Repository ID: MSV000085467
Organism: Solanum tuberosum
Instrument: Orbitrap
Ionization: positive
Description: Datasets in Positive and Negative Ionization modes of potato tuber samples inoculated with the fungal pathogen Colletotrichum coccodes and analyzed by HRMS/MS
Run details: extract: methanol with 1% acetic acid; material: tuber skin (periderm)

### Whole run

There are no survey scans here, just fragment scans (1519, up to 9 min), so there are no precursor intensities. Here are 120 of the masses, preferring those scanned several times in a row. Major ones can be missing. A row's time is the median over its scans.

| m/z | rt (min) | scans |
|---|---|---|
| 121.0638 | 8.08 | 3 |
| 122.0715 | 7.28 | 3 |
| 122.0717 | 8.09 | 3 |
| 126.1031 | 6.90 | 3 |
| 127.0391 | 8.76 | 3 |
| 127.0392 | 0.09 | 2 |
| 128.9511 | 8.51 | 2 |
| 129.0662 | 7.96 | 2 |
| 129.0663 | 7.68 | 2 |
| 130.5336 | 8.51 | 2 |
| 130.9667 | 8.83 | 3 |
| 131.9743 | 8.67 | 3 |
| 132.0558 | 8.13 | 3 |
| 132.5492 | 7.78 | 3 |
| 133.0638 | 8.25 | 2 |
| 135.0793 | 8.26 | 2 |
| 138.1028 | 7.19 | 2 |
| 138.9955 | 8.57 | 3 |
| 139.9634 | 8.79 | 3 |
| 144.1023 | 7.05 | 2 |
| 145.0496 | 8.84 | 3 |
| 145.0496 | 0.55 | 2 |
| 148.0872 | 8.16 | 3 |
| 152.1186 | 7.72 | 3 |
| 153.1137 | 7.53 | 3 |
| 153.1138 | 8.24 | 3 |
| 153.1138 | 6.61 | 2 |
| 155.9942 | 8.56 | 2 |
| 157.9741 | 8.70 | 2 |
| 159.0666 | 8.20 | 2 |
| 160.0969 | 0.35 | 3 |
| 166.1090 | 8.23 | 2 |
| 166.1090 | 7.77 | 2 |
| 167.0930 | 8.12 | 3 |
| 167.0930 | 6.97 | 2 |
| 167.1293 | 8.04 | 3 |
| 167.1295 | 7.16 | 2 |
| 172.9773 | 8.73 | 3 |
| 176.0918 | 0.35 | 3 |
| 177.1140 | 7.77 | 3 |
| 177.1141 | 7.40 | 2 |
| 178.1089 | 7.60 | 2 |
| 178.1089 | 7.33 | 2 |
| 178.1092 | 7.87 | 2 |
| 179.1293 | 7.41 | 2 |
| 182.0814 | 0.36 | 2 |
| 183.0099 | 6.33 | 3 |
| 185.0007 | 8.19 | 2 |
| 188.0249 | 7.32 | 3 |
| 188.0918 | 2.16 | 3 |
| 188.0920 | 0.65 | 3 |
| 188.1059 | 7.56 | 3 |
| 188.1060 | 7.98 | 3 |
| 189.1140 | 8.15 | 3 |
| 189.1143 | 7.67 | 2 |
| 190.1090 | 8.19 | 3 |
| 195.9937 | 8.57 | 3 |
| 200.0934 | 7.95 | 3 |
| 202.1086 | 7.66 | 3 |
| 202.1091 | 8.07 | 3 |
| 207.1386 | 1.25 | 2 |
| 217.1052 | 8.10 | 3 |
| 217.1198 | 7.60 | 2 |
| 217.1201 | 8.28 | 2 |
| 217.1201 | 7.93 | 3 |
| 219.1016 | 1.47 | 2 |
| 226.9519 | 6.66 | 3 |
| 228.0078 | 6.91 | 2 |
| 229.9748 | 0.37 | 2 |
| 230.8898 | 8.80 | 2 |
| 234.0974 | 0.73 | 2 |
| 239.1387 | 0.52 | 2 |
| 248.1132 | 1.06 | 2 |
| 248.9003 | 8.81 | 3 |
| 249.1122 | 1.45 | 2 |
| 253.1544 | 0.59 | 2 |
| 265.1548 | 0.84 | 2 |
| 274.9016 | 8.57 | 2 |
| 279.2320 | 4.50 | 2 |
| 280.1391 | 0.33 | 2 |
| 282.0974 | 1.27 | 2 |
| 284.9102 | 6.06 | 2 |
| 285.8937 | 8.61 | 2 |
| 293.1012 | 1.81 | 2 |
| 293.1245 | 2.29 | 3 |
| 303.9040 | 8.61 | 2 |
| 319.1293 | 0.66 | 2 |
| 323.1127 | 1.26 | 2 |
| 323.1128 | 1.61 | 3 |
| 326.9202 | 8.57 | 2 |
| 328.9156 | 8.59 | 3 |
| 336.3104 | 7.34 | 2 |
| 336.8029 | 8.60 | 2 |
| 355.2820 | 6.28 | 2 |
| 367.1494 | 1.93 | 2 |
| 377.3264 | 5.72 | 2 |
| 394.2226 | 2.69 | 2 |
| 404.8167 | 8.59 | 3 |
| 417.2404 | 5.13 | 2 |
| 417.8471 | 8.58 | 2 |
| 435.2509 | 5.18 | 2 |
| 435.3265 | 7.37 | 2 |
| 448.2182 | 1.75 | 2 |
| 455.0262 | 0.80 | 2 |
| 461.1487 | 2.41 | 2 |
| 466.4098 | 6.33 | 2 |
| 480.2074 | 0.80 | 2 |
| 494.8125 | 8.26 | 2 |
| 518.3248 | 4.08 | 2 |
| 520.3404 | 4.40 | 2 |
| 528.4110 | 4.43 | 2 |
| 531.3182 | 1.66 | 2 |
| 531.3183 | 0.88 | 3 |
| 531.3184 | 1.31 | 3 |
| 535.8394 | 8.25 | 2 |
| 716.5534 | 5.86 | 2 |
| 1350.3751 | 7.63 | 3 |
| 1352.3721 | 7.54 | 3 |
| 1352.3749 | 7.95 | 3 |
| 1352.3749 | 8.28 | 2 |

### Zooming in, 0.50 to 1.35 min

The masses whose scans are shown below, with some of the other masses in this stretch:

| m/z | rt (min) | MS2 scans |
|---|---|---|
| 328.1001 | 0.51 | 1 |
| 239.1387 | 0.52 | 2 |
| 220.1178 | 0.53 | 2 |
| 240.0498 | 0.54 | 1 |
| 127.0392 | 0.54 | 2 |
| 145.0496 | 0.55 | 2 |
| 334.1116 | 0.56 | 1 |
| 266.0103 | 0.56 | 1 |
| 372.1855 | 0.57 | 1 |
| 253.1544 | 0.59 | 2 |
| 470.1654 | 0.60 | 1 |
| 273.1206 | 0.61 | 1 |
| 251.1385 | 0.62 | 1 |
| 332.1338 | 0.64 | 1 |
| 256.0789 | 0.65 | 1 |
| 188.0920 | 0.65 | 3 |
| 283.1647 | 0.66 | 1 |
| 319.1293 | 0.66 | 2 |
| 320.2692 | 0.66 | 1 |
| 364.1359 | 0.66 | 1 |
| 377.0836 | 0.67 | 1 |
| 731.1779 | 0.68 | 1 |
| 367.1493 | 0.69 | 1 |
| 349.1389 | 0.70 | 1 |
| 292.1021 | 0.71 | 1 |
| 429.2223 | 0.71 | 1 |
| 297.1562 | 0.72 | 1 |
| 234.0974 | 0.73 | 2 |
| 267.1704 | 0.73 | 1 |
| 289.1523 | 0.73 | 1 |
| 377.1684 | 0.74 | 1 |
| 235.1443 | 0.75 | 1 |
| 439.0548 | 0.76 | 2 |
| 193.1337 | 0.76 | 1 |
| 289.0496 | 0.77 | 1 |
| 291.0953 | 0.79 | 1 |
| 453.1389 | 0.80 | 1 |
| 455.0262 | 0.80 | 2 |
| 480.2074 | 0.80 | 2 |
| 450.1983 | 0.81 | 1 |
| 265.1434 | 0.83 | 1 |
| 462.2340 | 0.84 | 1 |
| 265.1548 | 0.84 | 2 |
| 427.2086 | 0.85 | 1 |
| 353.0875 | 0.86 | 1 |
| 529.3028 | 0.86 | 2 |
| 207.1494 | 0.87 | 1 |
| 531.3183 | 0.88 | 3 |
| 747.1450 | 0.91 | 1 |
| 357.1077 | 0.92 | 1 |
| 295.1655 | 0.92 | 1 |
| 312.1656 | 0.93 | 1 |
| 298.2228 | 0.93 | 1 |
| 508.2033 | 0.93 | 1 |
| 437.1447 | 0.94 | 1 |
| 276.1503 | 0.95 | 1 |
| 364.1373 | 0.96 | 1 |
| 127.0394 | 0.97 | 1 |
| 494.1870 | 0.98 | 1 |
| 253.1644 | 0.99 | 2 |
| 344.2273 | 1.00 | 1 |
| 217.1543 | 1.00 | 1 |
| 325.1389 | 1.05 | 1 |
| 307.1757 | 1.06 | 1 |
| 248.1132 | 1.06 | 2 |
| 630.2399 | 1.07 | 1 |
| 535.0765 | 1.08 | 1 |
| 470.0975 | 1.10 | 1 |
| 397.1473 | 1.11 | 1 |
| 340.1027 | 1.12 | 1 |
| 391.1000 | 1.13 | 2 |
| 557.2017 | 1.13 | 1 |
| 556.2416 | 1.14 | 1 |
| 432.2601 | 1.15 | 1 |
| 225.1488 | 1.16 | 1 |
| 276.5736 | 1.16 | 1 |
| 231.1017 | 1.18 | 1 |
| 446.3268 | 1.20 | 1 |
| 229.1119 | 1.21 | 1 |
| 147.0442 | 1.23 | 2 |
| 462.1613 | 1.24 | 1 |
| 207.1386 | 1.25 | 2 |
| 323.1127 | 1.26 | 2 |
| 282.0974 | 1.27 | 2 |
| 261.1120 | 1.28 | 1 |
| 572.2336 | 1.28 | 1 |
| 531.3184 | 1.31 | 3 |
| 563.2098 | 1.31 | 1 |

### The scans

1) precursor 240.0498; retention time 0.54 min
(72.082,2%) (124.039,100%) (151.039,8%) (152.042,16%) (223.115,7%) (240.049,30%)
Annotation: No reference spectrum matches. Candidate ion formulas, none certain: C10H10NO6+ 0.35. Fragments with one fitting formula: 124.039 C6H6NO2+.

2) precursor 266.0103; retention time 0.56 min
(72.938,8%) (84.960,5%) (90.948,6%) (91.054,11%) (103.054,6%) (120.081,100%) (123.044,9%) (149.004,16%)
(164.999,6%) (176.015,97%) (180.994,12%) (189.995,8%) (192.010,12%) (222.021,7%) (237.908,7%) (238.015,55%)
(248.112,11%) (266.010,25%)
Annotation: Probably not a sample metabolite as such: iron adduct ion, FeC10H12NO4+.

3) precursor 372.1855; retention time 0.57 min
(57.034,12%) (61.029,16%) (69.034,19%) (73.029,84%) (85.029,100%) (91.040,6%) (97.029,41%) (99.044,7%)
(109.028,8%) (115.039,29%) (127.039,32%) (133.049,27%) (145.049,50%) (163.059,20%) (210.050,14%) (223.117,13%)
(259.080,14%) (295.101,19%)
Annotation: [M+NH4]+ of C14H26O10; a weak lead is CCCOC1OC(COC2OCC(O)C(O)C2O)C(O)C(O)C1O or something close to it. Likely class: Organooxygen compounds.
Candidates for C14H26O10 [M+NH4]+, with the chance of each:
  CCCOC1OC(COC2OCC(O)C(O)C2O)C(O)C(O)C1O 0.25
  CC(C)OC1OC(COC2OCC(O)C(O)C2O)C(O)C(O)C1O 0.04
  not listed 0.71
Assigned peaks:
  223.117: C9H19O6+
  163.059: C6H11O5+
  145.049: C6H9O4+
  133.049: C5H9O4+
  127.039: C6H7O3+
  115.039: C5H7O3+
  109.028: C6H5O2+
  99.044: C5H7O2+
  97.029: C5H5O2+
  91.040: C3H7O3+
  85.029: C4H5O2+
  73.029: C3H5O2+
  69.034: C4H5O+
  61.029: C2H5O2+
  57.034: C3H5O+

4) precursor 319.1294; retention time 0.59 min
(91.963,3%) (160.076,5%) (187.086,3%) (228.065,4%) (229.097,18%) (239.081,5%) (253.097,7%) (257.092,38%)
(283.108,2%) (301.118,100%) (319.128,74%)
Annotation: Ion C16H19N2O5+, likely [M+H]+ of C16H18N2O5; structure open.
Assigned peaks:
  319.128: C16H19N2O5+ precursor
  301.118: C16H17N2O4+ loss of H2O
  257.092: C14H13N2O3+ loss of C2H6O2
  229.097: C13H13N2O2+ loss of C3H6O3
  160.076: C10H10NO+

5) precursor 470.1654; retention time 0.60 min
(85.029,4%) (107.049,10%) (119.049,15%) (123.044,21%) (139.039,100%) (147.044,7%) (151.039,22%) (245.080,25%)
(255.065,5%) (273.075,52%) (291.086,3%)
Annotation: Ion C21H28NO11+, likely [M+NH4]+ of C21H24O11; structure open.
Assigned peaks:
  273.075: C15H13O5+
  255.065: C15H11O4+
  151.039: C8H7O3+
  147.044: C9H7O2+
  139.039: C7H7O3+
  123.044: C7H7O2+
  119.049: C8H7O+
  107.049: C7H7O+

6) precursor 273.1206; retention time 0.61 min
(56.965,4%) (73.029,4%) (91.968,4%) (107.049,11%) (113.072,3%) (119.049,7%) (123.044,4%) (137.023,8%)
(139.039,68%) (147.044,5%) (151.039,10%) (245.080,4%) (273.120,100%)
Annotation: Ion C13H18N2NaO3+, likely [M+Na]+ of C13H18N2O3; structure open. A better scan would help confirm this.
Assigned peaks:
  273.120: C13H18N2NaO3+ precursor
  151.039: C8H7O3+
  147.044: C9H7O2+
  139.039: C7H7O3+
  137.023: C7H5O3+
  123.044: C7H7O2+
  119.049: C8H7O+
  107.049: C7H7O+
  73.029: C3H5O2+

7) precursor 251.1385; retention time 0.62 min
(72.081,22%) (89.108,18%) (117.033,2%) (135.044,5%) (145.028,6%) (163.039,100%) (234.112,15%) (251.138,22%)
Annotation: Comes out with scan 6, and together they fit one molecule, C13H18N2O3, as [M+Na]+ there and [M+H]+ here. Neutral formula C13H18N2O3 ([M+H]+); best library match Caffeoyl putrescin, SMILES NCCCCNC(=O)C=Cc1ccc(O)c(O)c1. Class: Phenylpropanoids and polyketides / Cinnamic acids and derivatives.
Assigned peaks:
  251.138: C13H19N2O3+ precursor
  163.039: C9H7O3+ caffeoyl acylium
  135.044: C8H7O2+ from *C=Cc1ccc(O)c(O)c1
  117.033: C8H5O+
  89.108: C4H13N2+ from *NCCCCN
  72.081: C4H10N+ from *CCCCN

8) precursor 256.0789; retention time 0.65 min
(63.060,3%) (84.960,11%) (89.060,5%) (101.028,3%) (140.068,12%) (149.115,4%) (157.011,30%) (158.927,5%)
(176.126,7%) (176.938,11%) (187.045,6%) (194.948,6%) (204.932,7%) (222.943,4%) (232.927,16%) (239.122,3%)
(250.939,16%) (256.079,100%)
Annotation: Ion C9H15NNaO6+, likely [M+Na]+ of C9H15NO6; structure open.

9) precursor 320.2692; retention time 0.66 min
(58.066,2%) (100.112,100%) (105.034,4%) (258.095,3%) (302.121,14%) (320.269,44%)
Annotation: Best ion formula, uncertain: C19H34N3O+.
Candidates for C19H33N3O [M+H]+, with the chance of each:
  N,N-bis[2-(diethylamino)ethyl]benzamide, CCN(CC)CCN(CCN(CC)CC)C(=O)c1ccccc1 0.09
  CN(C)CCCCN(CCCCN(C)C)C(=O)c1ccccc1 (in silico) 0.03
  not listed 0.88
Assigned peaks:
  320.269: C19H34N3O+ precursor
  100.112: C6H14N+

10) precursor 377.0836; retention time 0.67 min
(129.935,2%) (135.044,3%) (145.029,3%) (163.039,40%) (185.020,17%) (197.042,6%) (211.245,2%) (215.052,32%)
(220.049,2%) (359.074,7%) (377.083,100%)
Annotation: Putatively Chlorogenic Acid (C16H18O9, [M+Na]+): c1cc(C=CC(=O)OC2CC(O)(C(=O)O)CC(O)C2O)cc(O)c1O. Class: Organic oxygen compounds / Organooxygen compounds.
Assigned peaks:
  377.083: C16H18NaO9+ precursor
  359.074: C16H16NaO8+ loss of H2O
  215.052: C7H12NaO6+
  197.042: C7H10NaO5+
  185.020: C9H6NaO3+
  163.039: C9H7O3+ caffeoyl acylium

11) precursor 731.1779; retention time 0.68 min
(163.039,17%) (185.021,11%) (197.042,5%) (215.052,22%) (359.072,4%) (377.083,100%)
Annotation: Elutes with scan 10, and the two masses fit one molecule, C16H18O9, as [M+Na]+ there and [2M+Na]+ here. That would make the ion C32H36NaO18+.

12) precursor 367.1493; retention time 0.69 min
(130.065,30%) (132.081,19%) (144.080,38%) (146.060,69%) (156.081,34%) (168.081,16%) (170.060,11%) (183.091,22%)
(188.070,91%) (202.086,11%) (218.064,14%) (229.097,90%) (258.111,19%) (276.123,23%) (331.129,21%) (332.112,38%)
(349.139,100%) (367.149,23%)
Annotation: Ion formula C17H23N2O7+; adduct and structure open.
Assigned peaks:
  367.149: C17H23N2O7+ precursor
  331.129: C17H19N2O5+ loss of 2 H2O
  276.123: C15H18NO4+ loss of C2H5NO3
  258.111: C12H18O6+•
  229.097: C13H13N2O2+
  202.086: C12H12NO2+
  188.070: C11H10NO2+
  183.091: C12H11N2+
  170.060: C11H8NO+
  168.081: C12H10N+
  156.081: C11H10N+
  146.060: C9H8NO+
  144.080: C10H10N+
  132.081: C9H10N+
  130.065: C9H8N+

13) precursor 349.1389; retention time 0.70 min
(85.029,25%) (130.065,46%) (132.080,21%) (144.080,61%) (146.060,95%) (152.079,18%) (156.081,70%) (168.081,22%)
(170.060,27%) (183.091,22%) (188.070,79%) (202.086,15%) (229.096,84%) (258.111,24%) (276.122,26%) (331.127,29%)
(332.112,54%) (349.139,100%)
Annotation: Ion C17H21N2O6+, likely [M+H]+ of C17H20N2O6; structure open.
Assigned peaks:
  349.139: C17H21N2O6+ precursor
  258.111: C12H18O6+•
  202.086: C12H12NO2+
  188.070: C11H10NO2+
  183.091: C12H11N2+
  170.060: C11H8NO+
  168.081: C12H10N+
  156.081: C11H10N+
  146.060: C9H8NO+
  144.080: C10H10N+
  132.080: C9H10N+
  130.065: C9H8N+
  85.029: C4H5O2+

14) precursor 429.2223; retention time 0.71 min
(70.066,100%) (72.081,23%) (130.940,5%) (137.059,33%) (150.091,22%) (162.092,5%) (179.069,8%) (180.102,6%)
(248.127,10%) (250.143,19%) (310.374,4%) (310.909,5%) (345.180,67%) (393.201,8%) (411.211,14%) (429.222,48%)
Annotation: Ion C20H33N2O8+, likely [M+H]+ of C20H32N2O8; structure open. Likely class: Phenols.
Candidates for C20H32N2O8 [M+H]+, with the chance of each:
  COc1cc(CCC(=O)NCCCCNCC(=O)C(O)C(O)C(O)CO)ccc1O (in silico) 0.22
  not listed 0.78
Assigned peaks:
  429.222: C20H33N2O8+ precursor
  345.180: C16H27NO7+•
  180.102: C10H14NO2+
  162.092: C10H12NO+
  137.059: C8H9O2+
  72.081: C4H10N+
  70.066: C4H8N+

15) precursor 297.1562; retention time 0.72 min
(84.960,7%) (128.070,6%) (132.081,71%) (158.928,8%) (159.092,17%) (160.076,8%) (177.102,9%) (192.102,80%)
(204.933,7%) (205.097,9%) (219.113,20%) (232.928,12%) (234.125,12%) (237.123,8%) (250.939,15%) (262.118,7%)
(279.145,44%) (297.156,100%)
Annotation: Best ion formula, uncertain: C13H21N4O4+. This ion alone may not settle the call.
Assigned peaks:
  297.156: C13H21N4O4+ precursor
  279.145: C13H19N4O3+ loss of H2O
  262.118: C13H16N3O3+ loss of H2O + NH3
  237.123: C12H17N2O3+ loss of CH4N2O
  234.125: C12H16N3O2+ loss of CH5NO2
  219.113: C12H15N2O2+ loss of CH6N2O2
  205.097: C11H13N2O2+ loss of C2H8N2O2
  192.102: C11H14NO2+
  177.102: C10H13N2O+
  160.076: C10H10NO+
  159.092: C10H11N2+
  132.081: C9H10N+
  128.070: C6H10NO2+

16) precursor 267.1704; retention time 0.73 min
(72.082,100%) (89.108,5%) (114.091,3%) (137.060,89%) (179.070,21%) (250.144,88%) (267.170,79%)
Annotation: Likely COc1cc(CCC(=O)NCCCCN)ccc1O (C14H22N2O3, [M+H]+). Likely class: Phenols.
Candidates for C14H22N2O3 [M+H]+, with the chance of each:
  COc1cc(CCC(=O)NCCCCN)ccc1O 0.77
  not listed 0.23
Assigned peaks:
  267.170: C14H23N2O3+ precursor
  250.144: C14H20NO3+ loss of NH3
  179.070: C10H11O3+ from *C(=O)CCc1ccc(O)c(OC)c1
  137.060: C8H9O2+ from *Cc1ccc(O)c(OC)c1
  89.108: C4H13N2+ from *NCCCCN
  72.082: C4H10N+ from *CCCCN

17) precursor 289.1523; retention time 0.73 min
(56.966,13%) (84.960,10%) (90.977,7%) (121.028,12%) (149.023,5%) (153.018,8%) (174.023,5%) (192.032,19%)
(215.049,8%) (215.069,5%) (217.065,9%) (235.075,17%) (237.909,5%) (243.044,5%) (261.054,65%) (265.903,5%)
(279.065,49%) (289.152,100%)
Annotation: Comes out with scan 16, and the two masses fit one molecule, C14H22N2O3, as [M+H]+ there and [M+Na]+ here. That would make the ion C14H22N2NaO3+.

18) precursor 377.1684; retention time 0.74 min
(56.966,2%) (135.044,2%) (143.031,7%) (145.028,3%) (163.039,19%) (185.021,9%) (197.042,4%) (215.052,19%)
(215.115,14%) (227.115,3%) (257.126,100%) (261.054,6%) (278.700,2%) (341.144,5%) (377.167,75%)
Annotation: Ion C17H26N2NaO6+, likely [M+Na]+ of C17H26N2O6; structure open.
Assigned peaks:
  377.167: C17H26N2NaO6+ precursor
  257.126: C13H18N2NaO2+
  215.115: C11H16N2NaO+
  215.052: C7H12NaO6+
  197.042: C7H10NaO5+
  185.021: C9H6NaO3+
  163.039: C9H7O3+
  143.031: C4H8NaO4+

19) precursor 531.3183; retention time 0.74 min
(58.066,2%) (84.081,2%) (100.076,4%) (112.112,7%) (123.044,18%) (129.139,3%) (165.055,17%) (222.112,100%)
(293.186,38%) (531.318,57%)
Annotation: Likely Kukoamine A, O=C(CCc1ccc(O)c(O)c1)NCCCNCCCCNCCCNC(=O)CCc1ccc(O)c(O)c1 (C28H42N4O6, [M+H]+). Likely class: Phenols.
Candidates for C28H42N4O6 [M+H]+, with the chance of each:
  Kukoamine A, O=C(CCc1ccc(O)c(O)c1)NCCCNCCCCNCCCNC(=O)CCc1ccc(O)c(O)c1 0.82
  Kukoamine B, NCCCN(CCCCNCCCNC(=O)CCc1ccc(O)c(O)c1)C(=O)CCc1ccc(O)c(O)c1 0.14
  not listed 0.04
Assigned peaks:
  531.318: C28H43N4O6+ precursor
  293.186: C16H25N2O3+ from *CCCCNCCCNC(=O)CCc1ccc(O)c(O)c1
  222.112: C12H16NO3+ from *CCCNC(=O)CCc1ccc(O)c(O)c1
  165.055: C9H9O3+ from *C(=O)CCc1ccc(O)c(O)c1
  123.044: C7H7O2+ from *Cc1ccc(O)c(O)c1
  112.112: C7H14N+

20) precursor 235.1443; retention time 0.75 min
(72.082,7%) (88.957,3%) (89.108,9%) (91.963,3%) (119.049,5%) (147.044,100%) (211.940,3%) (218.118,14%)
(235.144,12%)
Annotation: Likely Coumaroyl putrescin, NCCCCNC(=O)C=Cc1ccc(O)cc1 (C13H18N2O2, [M+H]+). Likely class: Cinnamic acids and derivatives.
Candidates for C13H18N2O2 [M+H]+, with the chance of each:
  Coumaroyl putrescin, NCCCCNC(=O)C=Cc1ccc(O)cc1 0.90
  not listed 0.10
Assigned peaks:
  235.144: C13H19N2O2+ precursor
  218.118: C13H16NO2+ loss of NH3
  147.044: C9H7O2+ coumaroyl acylium
  119.049: C8H7O+ from *C=Cc1ccc(O)cc1
  89.108: C4H13N2+ from *NCCCCN
  72.082: C4H10N+ from *CCCCN

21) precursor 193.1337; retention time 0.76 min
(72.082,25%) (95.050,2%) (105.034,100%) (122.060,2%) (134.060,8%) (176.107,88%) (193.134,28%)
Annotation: Tentatively Aminobutyl benzamide, NCCCCNC(=O)c1ccccc1 (C11H16N2O, [M+H]+). Likely class: Benzene and substituted derivatives.
Candidates for C11H16N2O [M+H]+, with the chance of each:
  Aminobutyl benzamide, NCCCCNC(=O)c1ccccc1 0.68
  not listed 0.32
Assigned peaks:
  193.134: C11H17N2O+ precursor
  176.107: C11H14NO+ loss of NH3
  134.060: C8H8NO+ loss of C3H9N
  105.034: C7H5O+ loss of C4H12N2
  72.082: C4H10N+

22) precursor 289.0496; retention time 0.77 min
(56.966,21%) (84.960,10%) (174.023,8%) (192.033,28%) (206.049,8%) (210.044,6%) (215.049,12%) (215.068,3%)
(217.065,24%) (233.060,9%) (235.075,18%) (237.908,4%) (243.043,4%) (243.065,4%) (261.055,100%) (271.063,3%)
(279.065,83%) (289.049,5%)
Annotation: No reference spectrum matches. No formula scored well. Mass differences fit CO to 261.055, C2H2O3 to 215.049.

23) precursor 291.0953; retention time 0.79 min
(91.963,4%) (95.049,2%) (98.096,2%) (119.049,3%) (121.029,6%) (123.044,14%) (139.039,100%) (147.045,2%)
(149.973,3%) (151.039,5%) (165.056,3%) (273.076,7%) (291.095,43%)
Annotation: Best ion formula, uncertain: C12H16N2NaO5+. This ion alone may not settle the call.
Assigned peaks:
  291.095: C12H16N2NaO5+ precursor
  151.039: C8H7O3+
  139.039: C7H7O3+
  123.044: C7H7O2+
  121.029: C7H5O2+

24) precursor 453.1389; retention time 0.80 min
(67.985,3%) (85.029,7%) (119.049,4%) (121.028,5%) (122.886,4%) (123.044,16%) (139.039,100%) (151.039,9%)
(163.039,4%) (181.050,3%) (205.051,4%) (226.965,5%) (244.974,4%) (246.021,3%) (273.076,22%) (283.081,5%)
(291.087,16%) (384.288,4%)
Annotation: Ion C21H25O11+, likely [M+H]+ of C21H24O11; structure open. Likely class: Flavonoids.
Candidates for C21H24O11 [M+H]+, with the chance of each:
  Catechin-5-O-glucoside, OCC1OC(Oc2cc(O)cc3c2CC(O)C(c2ccc(O)c(O)c2)O3)C(O)C(O)C1O 0.26
  Catechin 7-O-glucopyranoside, OCC1OC(Oc2cc(O)c3c(c2)OC(c2ccc(O)c(O)c2)C(O)C3)C(O)C(O)C1O 0.13
  Catechin 3'-glucoside, OCC1OC(Oc2cc(C3Oc4cc(O)cc(O)c4CC3O)ccc2O)C(O)C(O)C1O 0.06
  Catechin 4'-O-glucopyranoside, OCC1OC(Oc2ccc(C3Oc4cc(O)cc(O)c4CC3O)cc2O)C(O)C(O)C1O 0.05
  OCC1OC(CO)(OC2Cc3c(O)cc(O)cc3OC2c2ccc(O)c(O)c2)C(O)C1O 0.05
  not listed 0.45
Assigned peaks:
  291.087: C15H15O6+
  283.081: C13H15O7+
  273.076: C15H13O5+
  151.039: C8H7O3+
  139.039: C7H7O3+
  123.044: C7H7O2+
  121.028: C7H5O2+
  85.029: C4H5O2+

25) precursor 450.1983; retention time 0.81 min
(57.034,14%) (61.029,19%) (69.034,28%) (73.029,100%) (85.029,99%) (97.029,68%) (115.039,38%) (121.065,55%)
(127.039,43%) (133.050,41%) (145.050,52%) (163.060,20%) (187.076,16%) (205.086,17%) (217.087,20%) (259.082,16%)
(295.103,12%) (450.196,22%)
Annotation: [M+NH4]+ of C19H28O11; a weak lead is OCC1OC(OCCc2ccc(O)cc2)C(OC2OCC(O)C(O)C2O)C(O)C1O or something close to it. Likely class: Organooxygen compounds.
Candidates for C19H28O11 [M+NH4]+, with the chance of each:
  OCC1OC(OCCc2ccc(O)cc2)C(OC2OCC(O)C(O)C2O)C(O)C1O 0.29
  OCCc1ccc(OC2OC(COC3OCC(O)C(O)C3O)C(O)C(O)C2O)cc1 0.09
  Oc1ccc(CCOC2OC(COC3OCC(O)C(O)C3O)C(O)C(O)C2O)cc1 0.08
  Darendoside A, OCC1OC(OCCc2ccc(O)cc2)C(OC2OCC(O)(CO)C2O)C(O)C1O 0.03
  not listed 0.51
Assigned peaks:
  450.196: C19H32NO11+ precursor
  295.103: C11H19O9+
  259.082: C11H15O7+
  217.087: C13H13O3+
  205.086: C12H13O3+
  187.076: C12H11O2+
  163.060: C6H11O5+
  145.050: C6H9O4+
  133.050: C5H9O4+
  127.039: C6H7O3+
  121.065: C8H9O+
  115.039: C5H7O3+
  97.029: C5H5O2+
  85.029: C4H5O2+
  73.029: C3H5O2+
  69.034: C4H5O+
  61.029: C2H5O2+
  57.034: C3H5O+

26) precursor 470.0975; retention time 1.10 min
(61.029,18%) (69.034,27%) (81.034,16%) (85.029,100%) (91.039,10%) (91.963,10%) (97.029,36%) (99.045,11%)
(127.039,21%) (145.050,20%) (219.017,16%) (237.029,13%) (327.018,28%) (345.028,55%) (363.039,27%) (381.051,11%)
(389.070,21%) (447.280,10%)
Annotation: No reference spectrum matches. No formula scored well. Fragments with one fitting formula: 145.050 C6H9O4+, 127.039 C6H7O3+, 97.029 C5H5O2+, 91.039 C3H7O3+, 85.029 C4H5O2+, 69.034 C4H5O+.

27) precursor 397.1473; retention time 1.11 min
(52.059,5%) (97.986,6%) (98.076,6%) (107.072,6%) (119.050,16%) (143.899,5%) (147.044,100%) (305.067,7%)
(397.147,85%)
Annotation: Ion C17H26NaO9+, likely [M+Na]+ of C17H26O9; structure open. This ion alone may not settle the call.
Assigned peaks:
  397.147: C17H26NaO9+ precursor
  147.044: C9H7O2+
  119.050: C8H7O+

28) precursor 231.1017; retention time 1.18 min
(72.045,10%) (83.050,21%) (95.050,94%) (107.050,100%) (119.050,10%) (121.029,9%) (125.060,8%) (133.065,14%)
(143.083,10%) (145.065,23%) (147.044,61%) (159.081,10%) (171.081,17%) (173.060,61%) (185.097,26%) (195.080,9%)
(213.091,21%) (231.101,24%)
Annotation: Ion formula C14H15O3+; adduct and structure open.
Assigned peaks:
  231.101: C14H15O3+ precursor
  213.091: C14H13O2+ loss of H2O
  195.080: C14H11O+ loss of 2 H2O
  185.097: C13H13O+ loss of CH2O2
  173.060: C11H9O2+ loss of C3H6O
  171.081: C12H11O+ loss of C2H4O2
  159.081: C11H11O+ loss of C3H4O2
  147.044: C9H7O2+ loss of C5H8O
  145.065: C10H9O+ loss of C4H6O2
  133.065: C9H9O+ loss of C5H6O2
  125.060: C7H9O2+
  121.029: C7H5O2+
  119.050: C8H7O+
  107.050: C7H7O+
  95.050: C6H7O+
  83.050: C5H7O+

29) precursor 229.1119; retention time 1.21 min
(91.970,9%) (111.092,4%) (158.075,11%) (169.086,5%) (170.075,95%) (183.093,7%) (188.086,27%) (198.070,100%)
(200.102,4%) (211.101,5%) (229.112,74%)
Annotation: Ion C9H17N4OS+, likely [M+H]+ of C9H16N4OS; structure open.
Candidates for C9H16N4OS [M+H]+, with the chance of each:
  CNC(=O)CSc1n[nH]c(C(C)(C)C)n1 (in silico) 0.15
  not listed 0.85
Assigned peaks:
  229.112: C9H17N4OS+ precursor
  211.101: C9H15N4S+ loss of H2O
  198.070: C8H12N3OS+ loss of CH5N
  188.086: C7H14N3OS+ loss of C2H3N
  170.075: C7H12N3S+ loss of C2H5NO
  158.075: C6H12N3S+ loss of C3H5NO
  111.092: C6H11N2+

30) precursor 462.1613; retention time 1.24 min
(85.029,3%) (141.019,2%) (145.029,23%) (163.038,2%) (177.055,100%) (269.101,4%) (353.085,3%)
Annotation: Ion C19H28NO12+, likely [M+NH4]+ of C19H24O12; structure open.
Assigned peaks:
  177.055: C10H9O3+
  145.029: C9H5O2+

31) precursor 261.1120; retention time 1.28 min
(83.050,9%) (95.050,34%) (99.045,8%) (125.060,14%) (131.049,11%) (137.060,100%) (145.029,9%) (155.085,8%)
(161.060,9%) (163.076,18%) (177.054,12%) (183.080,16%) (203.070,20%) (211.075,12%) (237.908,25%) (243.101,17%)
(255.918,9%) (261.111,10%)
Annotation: Ion formula C15H17O4+; adduct and structure open.
Assigned peaks:
  261.111: C15H17O4+ precursor
  243.101: C15H15O3+ loss of H2O
  211.075: C14H11O2+
  203.070: C12H11O3+ loss of C3H6O
  183.080: C13H11O+ loss of C2H6O3
  177.054: C10H9O3+ loss of C5H8O
  163.076: C10H11O2+ loss of C5H6O2
  161.060: C10H9O2+
  155.085: C12H11+
  145.029: C9H5O2+
  137.060: C8H9O2+
  131.049: C9H7O+
  125.060: C7H9O2+
  99.045: C5H7O2+
  95.050: C6H7O+
  83.050: C5H7O+

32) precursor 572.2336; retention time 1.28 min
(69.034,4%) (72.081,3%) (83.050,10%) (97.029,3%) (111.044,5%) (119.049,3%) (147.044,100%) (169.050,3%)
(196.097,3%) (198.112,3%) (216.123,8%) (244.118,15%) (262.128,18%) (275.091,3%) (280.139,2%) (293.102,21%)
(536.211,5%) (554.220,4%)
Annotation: Ion formula C26H38NO13+; adduct and structure open.
Assigned peaks:
  293.102: C15H17O6+
  262.128: C11H20NO6+
  244.118: C11H18NO5+
  216.123: C10H18NO4+
  147.044: C9H7O2+
  111.044: C6H7O2+
  83.050: C5H7O+
  69.034: C4H5O+

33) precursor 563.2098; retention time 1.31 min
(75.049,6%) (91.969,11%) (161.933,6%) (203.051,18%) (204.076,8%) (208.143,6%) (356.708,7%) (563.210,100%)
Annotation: Best ion formula, uncertain: C26H36NaO12+. A better scan would help confirm this.

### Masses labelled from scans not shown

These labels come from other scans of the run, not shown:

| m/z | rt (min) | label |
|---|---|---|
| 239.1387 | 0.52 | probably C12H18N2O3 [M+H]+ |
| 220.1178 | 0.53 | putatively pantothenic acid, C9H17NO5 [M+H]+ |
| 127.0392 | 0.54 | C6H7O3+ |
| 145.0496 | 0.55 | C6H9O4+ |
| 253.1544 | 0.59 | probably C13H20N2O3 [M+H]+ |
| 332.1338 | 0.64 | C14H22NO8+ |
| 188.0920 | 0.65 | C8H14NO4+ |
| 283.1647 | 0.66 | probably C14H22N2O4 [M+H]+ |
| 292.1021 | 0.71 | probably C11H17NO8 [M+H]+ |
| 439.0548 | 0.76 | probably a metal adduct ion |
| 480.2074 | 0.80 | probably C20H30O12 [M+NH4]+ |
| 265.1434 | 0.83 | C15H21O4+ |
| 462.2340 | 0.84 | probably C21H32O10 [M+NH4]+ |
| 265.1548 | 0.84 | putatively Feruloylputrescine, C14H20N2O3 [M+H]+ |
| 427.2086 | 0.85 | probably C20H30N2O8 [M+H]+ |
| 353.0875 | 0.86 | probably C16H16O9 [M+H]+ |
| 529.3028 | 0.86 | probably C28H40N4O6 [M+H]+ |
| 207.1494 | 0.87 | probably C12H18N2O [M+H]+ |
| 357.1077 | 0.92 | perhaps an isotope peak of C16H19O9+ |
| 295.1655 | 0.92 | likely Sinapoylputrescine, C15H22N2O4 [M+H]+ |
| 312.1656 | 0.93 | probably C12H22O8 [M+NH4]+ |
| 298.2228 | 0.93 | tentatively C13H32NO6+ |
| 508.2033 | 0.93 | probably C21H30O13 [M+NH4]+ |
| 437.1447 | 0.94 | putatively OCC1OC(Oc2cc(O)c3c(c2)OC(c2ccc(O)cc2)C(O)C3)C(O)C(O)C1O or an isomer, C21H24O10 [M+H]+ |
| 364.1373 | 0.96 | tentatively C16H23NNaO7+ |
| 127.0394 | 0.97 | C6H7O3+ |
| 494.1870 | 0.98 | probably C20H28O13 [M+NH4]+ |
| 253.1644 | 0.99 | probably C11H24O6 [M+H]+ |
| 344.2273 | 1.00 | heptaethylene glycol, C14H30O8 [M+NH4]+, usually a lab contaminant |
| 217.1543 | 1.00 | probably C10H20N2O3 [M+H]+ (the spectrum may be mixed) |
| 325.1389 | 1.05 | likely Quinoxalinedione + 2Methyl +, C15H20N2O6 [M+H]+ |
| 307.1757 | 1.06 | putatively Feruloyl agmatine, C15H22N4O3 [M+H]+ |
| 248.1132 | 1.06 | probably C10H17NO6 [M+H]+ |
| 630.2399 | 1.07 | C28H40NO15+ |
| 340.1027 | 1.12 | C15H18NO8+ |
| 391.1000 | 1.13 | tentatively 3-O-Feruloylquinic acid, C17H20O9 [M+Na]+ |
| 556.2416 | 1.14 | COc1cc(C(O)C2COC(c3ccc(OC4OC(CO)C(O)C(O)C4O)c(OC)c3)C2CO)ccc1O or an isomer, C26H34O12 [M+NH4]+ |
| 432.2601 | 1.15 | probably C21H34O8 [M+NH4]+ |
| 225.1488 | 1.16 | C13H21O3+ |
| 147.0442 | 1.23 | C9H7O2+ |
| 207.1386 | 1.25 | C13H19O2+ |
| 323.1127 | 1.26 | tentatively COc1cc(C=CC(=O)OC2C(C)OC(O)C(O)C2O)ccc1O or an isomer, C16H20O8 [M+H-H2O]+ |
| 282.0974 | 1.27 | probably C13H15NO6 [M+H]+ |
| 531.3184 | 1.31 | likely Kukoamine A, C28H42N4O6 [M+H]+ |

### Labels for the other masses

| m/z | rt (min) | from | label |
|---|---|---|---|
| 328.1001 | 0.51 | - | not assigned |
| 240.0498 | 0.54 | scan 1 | not assigned |
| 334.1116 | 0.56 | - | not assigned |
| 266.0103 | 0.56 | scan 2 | probably an iron adduct ion |
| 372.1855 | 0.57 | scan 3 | tentatively CCCOC1OC(COC2OCC(O)C(O)C2O)C(O)C(O)C1O or an isomer, C14H26O10 [M+NH4]+ |
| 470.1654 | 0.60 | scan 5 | probably C21H24O11 [M+NH4]+ |
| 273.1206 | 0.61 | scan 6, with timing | probably [M+Na]+ of the molecule that gives 251.1385 (putatively Caffeoyl putrescin) |
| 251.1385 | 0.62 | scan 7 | putatively Caffeoyl putrescin, C13H18N2O3 [M+H]+ |
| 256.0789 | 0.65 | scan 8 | probably C9H15NO6 [M+Na]+ |
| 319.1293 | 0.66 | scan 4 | probably C16H18N2O5 [M+H]+ |
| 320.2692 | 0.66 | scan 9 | tentatively C19H34N3O+ |
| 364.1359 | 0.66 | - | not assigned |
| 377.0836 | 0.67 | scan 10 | putatively Chlorogenic Acid, C16H18O9 [M+Na]+ |
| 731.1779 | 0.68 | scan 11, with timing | probably [2M+Na]+ of the molecule that gives 377.0836 (putatively Chlorogenic Acid) |
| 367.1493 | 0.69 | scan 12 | C17H23N2O7+ |
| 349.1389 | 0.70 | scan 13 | probably C17H20N2O6 [M+H]+ |
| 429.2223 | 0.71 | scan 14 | probably C20H32N2O8 [M+H]+ |
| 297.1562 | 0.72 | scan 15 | tentatively C13H21N4O4+ |
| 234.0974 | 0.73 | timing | probably [M+H]+ of the molecule that gives 256.0789 (C9H15NO6) |
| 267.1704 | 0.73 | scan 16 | likely COc1cc(CCC(=O)NCCCCN)ccc1O, C14H22N2O3 [M+H]+ |
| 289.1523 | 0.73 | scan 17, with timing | probably [M+Na]+ of the molecule that gives 267.1704 (likely COc1cc(CCC(=O)NCCCCN)ccc1O) |
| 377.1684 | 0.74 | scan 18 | probably C17H26N2O6 [M+Na]+ |
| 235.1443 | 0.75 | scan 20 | likely Coumaroyl putrescin, C13H18N2O2 [M+H]+ |
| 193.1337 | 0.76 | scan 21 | tentatively Aminobutyl benzamide, C11H16N2O [M+H]+ |
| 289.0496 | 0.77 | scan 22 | not assigned |
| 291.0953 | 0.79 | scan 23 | tentatively C12H16N2NaO5+ |
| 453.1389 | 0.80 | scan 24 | probably C21H24O11 [M+H]+ |
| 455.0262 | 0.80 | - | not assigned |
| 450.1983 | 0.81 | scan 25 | tentatively OCC1OC(OCCc2ccc(O)cc2)C(OC2OCC(O)C(O)C2O)C(O)C1O or an isomer, C19H28O11 [M+NH4]+ |
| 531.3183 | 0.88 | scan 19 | likely Kukoamine A, C28H42N4O6 [M+H]+ |
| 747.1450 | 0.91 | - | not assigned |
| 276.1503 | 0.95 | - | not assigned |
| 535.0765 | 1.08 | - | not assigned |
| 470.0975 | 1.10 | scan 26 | not assigned |
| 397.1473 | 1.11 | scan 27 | probably C17H26O9 [M+Na]+ |
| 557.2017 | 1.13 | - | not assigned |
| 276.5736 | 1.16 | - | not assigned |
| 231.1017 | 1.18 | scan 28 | C14H15O3+ |
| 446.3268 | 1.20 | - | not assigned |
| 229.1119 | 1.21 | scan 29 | probably C9H16N4OS [M+H]+ |
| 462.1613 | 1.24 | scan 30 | probably C19H24O12 [M+NH4]+ |
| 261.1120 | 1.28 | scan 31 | C15H17O4+ |
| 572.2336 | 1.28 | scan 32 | C26H38NO13+ |
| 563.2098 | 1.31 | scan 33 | tentatively C26H36NaO12+ |

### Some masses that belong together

- At 0.62 min, 2 masses probably come from one molecule, putatively Caffeoyl putrescin (C13H18N2O3): 251.1385 [M+H]+ and 273.1206 [M+Na]+.
- At 0.65 min, 2 masses probably come from one molecule, C9H15NO6: 256.0789 [M+Na]+ and 234.0974 [M+H]+.
- At 0.67 min, 2 masses probably come from one molecule, putatively Chlorogenic Acid (C16H18O9): 377.0836 [M+Na]+ and 731.1779 [2M+Na]+.
- At 0.73 min, 2 masses probably come from one molecule, likely COc1cc(CCC(=O)NCCCCN)ccc1O (C14H22N2O3): 267.1704 [M+H]+ and 289.1523 [M+Na]+.